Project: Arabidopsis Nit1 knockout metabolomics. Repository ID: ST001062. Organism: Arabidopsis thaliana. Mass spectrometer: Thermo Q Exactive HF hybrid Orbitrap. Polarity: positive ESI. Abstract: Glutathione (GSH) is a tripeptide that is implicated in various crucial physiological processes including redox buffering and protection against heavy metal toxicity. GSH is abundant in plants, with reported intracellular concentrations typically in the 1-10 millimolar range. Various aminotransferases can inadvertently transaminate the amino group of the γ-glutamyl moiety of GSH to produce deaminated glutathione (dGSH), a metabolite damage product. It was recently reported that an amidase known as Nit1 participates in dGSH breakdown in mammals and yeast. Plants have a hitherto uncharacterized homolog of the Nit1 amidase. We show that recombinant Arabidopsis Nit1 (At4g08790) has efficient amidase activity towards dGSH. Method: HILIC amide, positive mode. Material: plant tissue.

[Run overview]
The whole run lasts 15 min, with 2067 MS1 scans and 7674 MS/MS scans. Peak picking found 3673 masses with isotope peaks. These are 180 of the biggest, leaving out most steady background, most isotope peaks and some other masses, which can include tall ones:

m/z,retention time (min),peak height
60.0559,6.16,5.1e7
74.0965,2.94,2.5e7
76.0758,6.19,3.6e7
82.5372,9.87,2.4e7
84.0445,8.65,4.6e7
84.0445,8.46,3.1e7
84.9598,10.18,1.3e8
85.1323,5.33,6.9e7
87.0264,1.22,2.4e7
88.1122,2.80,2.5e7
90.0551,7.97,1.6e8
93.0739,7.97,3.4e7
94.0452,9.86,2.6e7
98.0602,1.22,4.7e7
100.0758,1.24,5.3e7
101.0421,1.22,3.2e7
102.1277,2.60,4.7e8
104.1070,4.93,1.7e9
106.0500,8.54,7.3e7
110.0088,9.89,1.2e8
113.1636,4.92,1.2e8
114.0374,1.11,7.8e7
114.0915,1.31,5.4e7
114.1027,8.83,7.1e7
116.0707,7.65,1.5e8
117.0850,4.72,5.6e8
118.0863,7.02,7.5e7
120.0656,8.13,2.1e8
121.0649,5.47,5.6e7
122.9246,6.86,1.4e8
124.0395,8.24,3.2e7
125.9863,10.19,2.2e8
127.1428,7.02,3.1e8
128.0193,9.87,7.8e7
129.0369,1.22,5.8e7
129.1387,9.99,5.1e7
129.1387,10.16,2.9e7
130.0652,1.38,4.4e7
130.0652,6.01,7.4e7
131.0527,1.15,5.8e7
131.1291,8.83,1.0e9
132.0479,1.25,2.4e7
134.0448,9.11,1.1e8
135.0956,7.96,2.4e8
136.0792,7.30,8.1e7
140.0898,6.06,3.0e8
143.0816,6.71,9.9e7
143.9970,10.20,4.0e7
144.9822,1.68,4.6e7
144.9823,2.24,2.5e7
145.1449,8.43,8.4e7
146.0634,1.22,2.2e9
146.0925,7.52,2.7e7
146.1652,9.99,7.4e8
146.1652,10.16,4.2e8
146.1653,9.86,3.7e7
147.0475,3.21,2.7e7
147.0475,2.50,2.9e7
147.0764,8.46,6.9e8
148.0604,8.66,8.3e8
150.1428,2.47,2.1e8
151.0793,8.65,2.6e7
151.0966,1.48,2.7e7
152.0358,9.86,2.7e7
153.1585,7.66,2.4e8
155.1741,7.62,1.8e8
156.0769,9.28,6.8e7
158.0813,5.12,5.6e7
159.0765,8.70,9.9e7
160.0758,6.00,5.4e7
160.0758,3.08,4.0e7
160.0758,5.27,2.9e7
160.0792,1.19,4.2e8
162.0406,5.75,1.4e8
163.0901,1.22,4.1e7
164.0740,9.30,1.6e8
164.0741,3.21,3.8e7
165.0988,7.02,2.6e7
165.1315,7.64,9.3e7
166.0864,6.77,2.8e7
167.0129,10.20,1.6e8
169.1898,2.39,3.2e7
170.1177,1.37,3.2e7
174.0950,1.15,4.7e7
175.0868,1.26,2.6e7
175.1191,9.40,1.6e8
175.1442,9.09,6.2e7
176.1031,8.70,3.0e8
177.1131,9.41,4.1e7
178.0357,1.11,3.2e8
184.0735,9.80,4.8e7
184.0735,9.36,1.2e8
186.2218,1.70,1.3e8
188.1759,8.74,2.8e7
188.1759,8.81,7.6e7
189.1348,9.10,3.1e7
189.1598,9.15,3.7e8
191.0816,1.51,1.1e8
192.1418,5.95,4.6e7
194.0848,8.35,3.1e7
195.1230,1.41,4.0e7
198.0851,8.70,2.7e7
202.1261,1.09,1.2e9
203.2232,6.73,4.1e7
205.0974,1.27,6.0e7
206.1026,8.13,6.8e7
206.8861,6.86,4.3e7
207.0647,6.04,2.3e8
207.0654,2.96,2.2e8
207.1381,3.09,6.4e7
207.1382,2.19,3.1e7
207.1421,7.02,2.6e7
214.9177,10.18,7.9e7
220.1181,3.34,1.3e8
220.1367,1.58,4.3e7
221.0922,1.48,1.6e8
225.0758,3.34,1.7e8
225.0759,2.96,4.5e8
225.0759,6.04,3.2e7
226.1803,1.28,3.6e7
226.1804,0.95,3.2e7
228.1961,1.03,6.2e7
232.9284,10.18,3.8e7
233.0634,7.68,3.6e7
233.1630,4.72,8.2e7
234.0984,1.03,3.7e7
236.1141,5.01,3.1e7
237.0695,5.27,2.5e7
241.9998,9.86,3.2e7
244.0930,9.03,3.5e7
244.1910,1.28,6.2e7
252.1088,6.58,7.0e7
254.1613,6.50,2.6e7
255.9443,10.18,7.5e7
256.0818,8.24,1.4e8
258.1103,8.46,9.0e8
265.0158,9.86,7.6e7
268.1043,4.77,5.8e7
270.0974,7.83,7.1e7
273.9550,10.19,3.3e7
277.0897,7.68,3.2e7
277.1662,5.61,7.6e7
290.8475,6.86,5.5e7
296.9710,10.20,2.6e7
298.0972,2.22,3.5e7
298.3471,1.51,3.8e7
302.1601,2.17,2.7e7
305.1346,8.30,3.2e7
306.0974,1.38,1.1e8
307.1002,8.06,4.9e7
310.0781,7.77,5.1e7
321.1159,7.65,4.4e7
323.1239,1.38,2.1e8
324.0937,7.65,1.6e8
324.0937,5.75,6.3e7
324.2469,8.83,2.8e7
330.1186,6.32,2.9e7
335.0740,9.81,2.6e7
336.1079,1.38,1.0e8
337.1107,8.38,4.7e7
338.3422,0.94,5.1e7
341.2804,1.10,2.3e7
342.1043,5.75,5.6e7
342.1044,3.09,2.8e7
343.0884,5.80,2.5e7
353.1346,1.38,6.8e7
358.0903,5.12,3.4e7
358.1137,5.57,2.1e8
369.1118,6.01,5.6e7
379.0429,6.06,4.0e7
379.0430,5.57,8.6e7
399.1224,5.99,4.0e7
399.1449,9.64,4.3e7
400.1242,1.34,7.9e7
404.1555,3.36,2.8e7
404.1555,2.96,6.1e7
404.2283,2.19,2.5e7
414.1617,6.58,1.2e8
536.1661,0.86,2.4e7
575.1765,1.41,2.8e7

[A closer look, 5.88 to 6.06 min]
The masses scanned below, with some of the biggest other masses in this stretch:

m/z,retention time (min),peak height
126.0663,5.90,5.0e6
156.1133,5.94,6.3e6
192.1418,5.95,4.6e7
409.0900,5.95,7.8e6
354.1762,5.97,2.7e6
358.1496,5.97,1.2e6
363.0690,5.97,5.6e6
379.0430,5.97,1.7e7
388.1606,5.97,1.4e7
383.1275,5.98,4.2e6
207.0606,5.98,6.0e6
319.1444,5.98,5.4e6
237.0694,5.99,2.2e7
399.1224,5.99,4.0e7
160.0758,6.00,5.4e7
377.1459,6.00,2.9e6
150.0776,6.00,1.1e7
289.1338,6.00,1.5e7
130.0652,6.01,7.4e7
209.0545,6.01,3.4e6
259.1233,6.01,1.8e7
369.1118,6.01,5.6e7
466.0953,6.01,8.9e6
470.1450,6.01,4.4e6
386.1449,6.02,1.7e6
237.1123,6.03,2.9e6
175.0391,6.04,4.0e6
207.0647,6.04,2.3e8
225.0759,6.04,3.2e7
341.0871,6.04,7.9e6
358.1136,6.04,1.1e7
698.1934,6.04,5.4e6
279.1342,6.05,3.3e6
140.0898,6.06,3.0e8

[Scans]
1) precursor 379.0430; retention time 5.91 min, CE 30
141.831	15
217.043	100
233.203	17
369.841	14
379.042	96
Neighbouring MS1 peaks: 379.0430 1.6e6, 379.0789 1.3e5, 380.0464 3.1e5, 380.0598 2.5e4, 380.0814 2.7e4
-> The ion is C15H16KO9+. This ion alone may not settle the call.

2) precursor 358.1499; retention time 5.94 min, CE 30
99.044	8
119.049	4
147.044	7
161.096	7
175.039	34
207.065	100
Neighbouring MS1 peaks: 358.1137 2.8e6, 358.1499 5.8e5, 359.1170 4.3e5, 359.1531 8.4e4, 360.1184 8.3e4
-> Likely formula C16H20O8 ([M+NH4]+, ion C16H24NO8+). Likely class: Cinnamic acids and derivatives.
Peak formulas, by exact mass: 99.044 = C5H7O2+; 119.049 = C8H7O+; 147.044 = C9H7O2+; 161.096 = C11H13O+; 175.039 = C10H7O3+; 207.065 = C11H11O4+

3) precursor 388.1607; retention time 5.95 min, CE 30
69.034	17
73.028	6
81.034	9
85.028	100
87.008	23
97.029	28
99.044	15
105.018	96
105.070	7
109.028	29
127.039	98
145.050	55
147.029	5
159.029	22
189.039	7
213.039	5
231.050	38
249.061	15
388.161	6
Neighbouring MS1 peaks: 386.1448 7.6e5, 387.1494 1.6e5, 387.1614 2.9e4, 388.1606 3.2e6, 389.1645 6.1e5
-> Likely formula C17H22O9 ([M+NH4]+, ion C17H26NO9+). Likely class: Organooxygen compounds.
Chance of each structure for C17H22O9 [M+NH4]+: O=C(O)CC(=O)OCC1OC(OCCc2ccccc2)C(O)C(O)C1O (in silico) 0.15; other 0.85
Peak formulas, by exact mass: 69.034 = C4H5O+; 73.028 = C3H5O2+; 81.034 = C5H5O+; 85.028 = C4H5O2+; 87.008 = C3H3O3+; 97.029 = C5H5O2+; 99.044 = C5H7O2+; 105.018 = C3H5O4+; 105.070 = C8H9+; 109.028 = C6H5O2+; 127.039 = C6H7O3+; 145.050 = C6H9O4+; 147.029 = C5H7O5+; 159.029 = C6H7O5+; 189.039 = C7H9O6+; 213.039 = C9H9O6+; 231.050 = C9H11O7+; 249.061 = C9H13O8+; 388.161 = C17H26NO9+ precursor

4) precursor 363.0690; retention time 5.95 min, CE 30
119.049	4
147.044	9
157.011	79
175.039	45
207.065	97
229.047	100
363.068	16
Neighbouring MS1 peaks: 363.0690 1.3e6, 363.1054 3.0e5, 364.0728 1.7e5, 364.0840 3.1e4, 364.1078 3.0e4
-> [M+Na]+ of C15H16O9; best candidate, uncertain: Sinapoyl malate, COc1cc(C=CC(=O)OC(CC(=O)O)C(=O)O)cc(OC)c1O. Likely class: Cinnamic acids and derivatives.
Chance of each structure for C15H16O9 [M+Na]+: Sinapoyl malate, COc1cc(C=CC(=O)OC(CC(=O)O)C(=O)O)cc(OC)c1O 0.68; other 0.32
Peak formulas, by exact mass: 119.049 = C8H7O+; 147.044 = C9H7O2+; 157.011 = C4H6NaO5+; 175.039 = C10H7O3+; 207.065 = C11H11O4+; 229.047 = C11H10NaO4+; 363.068 = C15H16NaO9+ precursor

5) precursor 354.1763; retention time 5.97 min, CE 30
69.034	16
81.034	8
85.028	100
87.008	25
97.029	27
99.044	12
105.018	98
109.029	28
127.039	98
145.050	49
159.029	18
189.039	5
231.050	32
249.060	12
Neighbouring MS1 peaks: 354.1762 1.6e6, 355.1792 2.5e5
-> Likely formula C14H24O9 ([M+NH4]+, ion C14H28NO9+). Likely class: Fatty Acyls.
Chance of each structure for C14H24O9 [M+NH4]+: CC(C)CCOC1OC(COC(=O)CC(=O)O)C(O)C(O)C1O (in silico) 0.07; CCCCCOC1OC(COC(=O)CC(=O)O)C(O)C(O)C1O (in silico) 0.05; other 0.88
Peak formulas, by exact mass: 69.034 = C4H5O+; 81.034 = C5H5O+; 85.028 = C4H5O2+; 87.008 = C3H3O3+; 97.029 = C5H5O2+; 99.044 = C5H7O2+; 105.018 = C3H5O4+; 109.029 = C6H5O2+; 127.039 = C6H7O3+; 145.050 = C6H9O4+; 159.029 = C6H7O5+; 189.039 = C7H9O6+

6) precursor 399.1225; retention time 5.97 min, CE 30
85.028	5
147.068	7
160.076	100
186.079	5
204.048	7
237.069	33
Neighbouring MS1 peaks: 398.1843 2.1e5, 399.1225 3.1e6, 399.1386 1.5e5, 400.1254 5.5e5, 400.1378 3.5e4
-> Likely formula C17H22N2O7S ([M+H]+, ion C17H23N2O7S+).
Chance of each structure for C17H22N2O7S [M+H]+: COc1cccc2[nH]cc(CC(=NO)SC3OC(CO)C(O)C(O)C3O)c12 0.49; other 0.51
Peak formulas, by exact mass: 85.028 = C4H5O2+; 160.076 = C10H10NO+; 204.048 = C11H10NOS+; 237.069 = C11H13N2O2S+

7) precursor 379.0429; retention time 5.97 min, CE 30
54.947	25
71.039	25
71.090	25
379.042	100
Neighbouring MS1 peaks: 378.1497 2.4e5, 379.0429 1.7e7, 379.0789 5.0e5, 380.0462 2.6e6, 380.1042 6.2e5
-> Appears at about the same time as scan 4, and the two masses fit one molecule, C15H16O9, as [M+Na]+ there and [M+K]+ here. The ion is then C15H16KO9+.

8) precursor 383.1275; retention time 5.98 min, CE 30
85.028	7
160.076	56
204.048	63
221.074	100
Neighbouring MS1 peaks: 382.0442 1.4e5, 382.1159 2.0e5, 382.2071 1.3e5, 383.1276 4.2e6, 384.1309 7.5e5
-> Likely formula C17H22N2O6S ([M+H]+, ion C17H23N2O6S+).
Peak formulas, by exact mass: 85.028 = C4H5O2+; 160.076 = C10H10NO+; 204.048 = C11H10NOS+; 221.074 = C11H13N2OS+

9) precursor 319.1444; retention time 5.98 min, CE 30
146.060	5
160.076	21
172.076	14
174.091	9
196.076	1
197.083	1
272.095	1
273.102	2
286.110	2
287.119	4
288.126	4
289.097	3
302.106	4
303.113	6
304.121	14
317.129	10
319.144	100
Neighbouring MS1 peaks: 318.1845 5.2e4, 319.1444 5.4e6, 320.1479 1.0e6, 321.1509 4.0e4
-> The ion is C20H19N2O2+. Likely class: Indoles and derivatives.
Peak formulas, by exact mass: 146.060 = C9H8NO+; 160.076 = C10H10NO+; 172.076 = C11H10NO+; 174.091 = C11H12NO+; 196.076 = C13H10NO+; 273.102 = C18H13N2O+ loss of C2H6O; 286.110 = C19H14N2O+•; 287.119 = C19H15N2O+ loss of CH4O; 288.126 = C19H16N2O+•; 289.097 = C18H13N2O2+ loss of C2H6; 303.113 = C19H15N2O2+ loss of CH4; 304.121 = C19H16N2O2+•; 319.144 = C20H19N2O2+ precursor

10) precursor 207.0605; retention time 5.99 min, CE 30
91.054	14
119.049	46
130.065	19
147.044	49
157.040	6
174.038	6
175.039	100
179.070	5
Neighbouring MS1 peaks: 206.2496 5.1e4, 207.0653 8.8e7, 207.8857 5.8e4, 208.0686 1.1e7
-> By mass alone: 130.065 C9H8N+, 91.054 C7H7+. Possible markers: 130.065 (indole methylene). The spectrum may be mixed.

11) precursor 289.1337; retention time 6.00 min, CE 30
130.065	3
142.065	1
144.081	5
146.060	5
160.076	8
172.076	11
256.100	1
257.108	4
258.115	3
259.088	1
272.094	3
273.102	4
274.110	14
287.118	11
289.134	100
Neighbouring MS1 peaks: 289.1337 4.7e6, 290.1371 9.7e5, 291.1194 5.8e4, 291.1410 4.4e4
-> Likely formula C19H16N2O ([M+H]+, ion C19H17N2O+).
Peak formulas, by exact mass: 130.065 = C9H8N+; 142.065 = C10H8N+; 144.081 = C10H10N+; 146.060 = C9H8NO+; 160.076 = C10H10NO+; 172.076 = C11H10NO+; 256.100 = C18H12N2+•; 257.108 = C18H13N2+ loss of CH4O; 258.115 = C18H14N2+•; 273.102 = C18H13N2O+ loss of CH4; 274.110 = C18H14N2O+•; 289.134 = C19H17N2O+ precursor

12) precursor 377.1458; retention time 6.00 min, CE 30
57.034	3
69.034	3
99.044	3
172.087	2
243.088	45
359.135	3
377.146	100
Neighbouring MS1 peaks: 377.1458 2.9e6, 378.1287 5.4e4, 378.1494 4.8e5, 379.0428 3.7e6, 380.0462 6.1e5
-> Neutral formula C17H20N4O6 ([M+H]+); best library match Riboflavin, SMILES Cc1cc2nc3c(O)nc(=O)nc-3n(CC(O)C(O)C(O)CO)c2cc1C. A positional isomer or stereoisomer could give the same spectrum. Class: Pteridines and derivatives.
Peak formulas, by exact mass: 57.034 = C3H5O+; 69.034 = C4H5O+; 99.044 = C5H7O2+; 172.087 = C10H10N3+; 243.088 = C12H11N4O2+ from *n1c2nc(=O)nc(O)c-2nc2cc(C)c(C)cc21; 359.135 = C17H19N4O5+ loss of H2O; 377.146 = C17H21N4O6+ precursor

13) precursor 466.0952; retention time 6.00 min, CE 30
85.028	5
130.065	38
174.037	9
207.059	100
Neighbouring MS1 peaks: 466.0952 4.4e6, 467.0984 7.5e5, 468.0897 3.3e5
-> Likely formula C16H20N2O9S2 ([M+NH4]+, ion C16H24N3O9S2+). Likely class: Organooxygen compounds.
Peak formulas, by exact mass: 85.028 = C4H5O2+; 130.065 = C9H8N+; 174.037 = C10H8NS+; 207.059 = C10H11N2OS+

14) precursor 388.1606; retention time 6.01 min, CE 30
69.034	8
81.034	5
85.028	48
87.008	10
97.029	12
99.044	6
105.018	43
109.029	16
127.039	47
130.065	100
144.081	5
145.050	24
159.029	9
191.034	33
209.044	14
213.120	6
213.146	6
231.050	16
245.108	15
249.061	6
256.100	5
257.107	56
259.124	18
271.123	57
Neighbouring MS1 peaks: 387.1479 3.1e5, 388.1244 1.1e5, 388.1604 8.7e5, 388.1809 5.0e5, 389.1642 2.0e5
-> Best ion formula, uncertain: C17H26NO9+.
Peak formulas, by exact mass: 69.034 = C4H5O+; 81.034 = C5H5O+; 85.028 = C4H5O2+; 87.008 = C3H3O3+; 97.029 = C5H5O2+; 99.044 = C5H7O2+; 105.018 = C3H5O4+; 109.029 = C6H5O2+; 127.039 = C6H7O3+; 145.050 = C6H9O4+; 159.029 = C6H7O5+; 191.034 = C10H7O4+; 209.044 = C10H9O5+; 231.050 = C9H11O7+; 249.061 = C9H13O8+

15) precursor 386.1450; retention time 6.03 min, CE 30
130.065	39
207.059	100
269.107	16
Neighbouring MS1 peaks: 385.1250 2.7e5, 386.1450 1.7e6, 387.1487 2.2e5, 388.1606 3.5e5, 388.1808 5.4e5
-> Best ion formula, uncertain: C17H24NO9+. This ion alone may not settle the call.

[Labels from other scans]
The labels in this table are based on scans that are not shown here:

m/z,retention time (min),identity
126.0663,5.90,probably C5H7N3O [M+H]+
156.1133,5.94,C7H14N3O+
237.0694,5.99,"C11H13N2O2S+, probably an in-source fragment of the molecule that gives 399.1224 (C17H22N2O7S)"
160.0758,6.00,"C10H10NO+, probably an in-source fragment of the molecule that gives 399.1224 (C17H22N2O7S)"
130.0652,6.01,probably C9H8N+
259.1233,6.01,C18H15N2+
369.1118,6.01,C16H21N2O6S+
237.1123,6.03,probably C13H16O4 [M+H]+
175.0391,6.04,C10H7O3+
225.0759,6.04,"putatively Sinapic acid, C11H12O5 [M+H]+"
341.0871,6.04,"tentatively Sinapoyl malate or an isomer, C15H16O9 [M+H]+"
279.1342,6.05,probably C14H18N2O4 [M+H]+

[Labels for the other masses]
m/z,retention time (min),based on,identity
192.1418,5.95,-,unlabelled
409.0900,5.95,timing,probably [M+K]+ of the molecule that gives 388.1606 (C17H22O9)
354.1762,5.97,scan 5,probably C14H24O9 [M+NH4]+
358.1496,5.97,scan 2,probably C16H20O8 [M+NH4]+
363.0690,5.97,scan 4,"tentatively Sinapoyl malate, C15H16O9 [M+Na]+"
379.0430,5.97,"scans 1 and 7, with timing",probably [M+K]+ of the molecule that gives 363.0690 (tentatively Sinapoyl malate)
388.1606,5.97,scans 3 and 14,probably C17H22O9 [M+NH4]+
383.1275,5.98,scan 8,probably C17H22N2O6S [M+H]+
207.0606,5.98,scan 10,unlabelled
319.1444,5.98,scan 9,C20H19N2O2+
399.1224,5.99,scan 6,probably C17H22N2O7S [M+H]+
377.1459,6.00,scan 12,"putatively Riboflavin, C17H20N4O6 [M+H]+"
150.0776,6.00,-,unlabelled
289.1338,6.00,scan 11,probably C19H16N2O [M+H]+
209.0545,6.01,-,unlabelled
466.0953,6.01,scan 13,probably C16H20N2O9S2 [M+NH4]+
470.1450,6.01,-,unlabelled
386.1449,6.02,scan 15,tentatively C17H24NO9+
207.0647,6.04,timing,probably [M+H-H2O]+ of the molecule that gives 225.0759 (putatively Sinapic acid)
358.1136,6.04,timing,probably [M+NH4]+ of the molecule that gives 341.0871 (tentatively Sinapoyl malate or an isomer)
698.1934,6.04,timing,probably [2M+NH4]+ of the molecule that gives 341.0871 (tentatively Sinapoyl malate or an isomer)
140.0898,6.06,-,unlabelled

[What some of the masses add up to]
- At 5.97 min, 2 masses probably come from one molecule, tentatively Sinapoyl malate (C15H16O9): 363.0690 [M+Na]+ and 379.0430 [M+K]+.
- At 5.97 min, 2 masses probably come from one molecule, C17H22O9: 388.1606 [M+NH4]+ and 409.0900 [M+K]+.
- At 5.99 min, 3 masses probably come from one molecule, C17H22N2O7S: 399.1224 [M+H]+, 160.0758 fragment and 237.0694 fragment.
- At 6.04 min, 2 masses probably come from one molecule, putatively Sinapic acid (C11H12O5): 225.0759 [M+H]+ and 207.0647 [M+H-H2O]+.
- At 6.04 min, 3 masses probably come from one molecule, tentatively Sinapoyl malate or an isomer (C15H16O9): 341.0871 [M+H]+, 358.1136 [M+NH4]+ and 698.1934 [2M+NH4]+.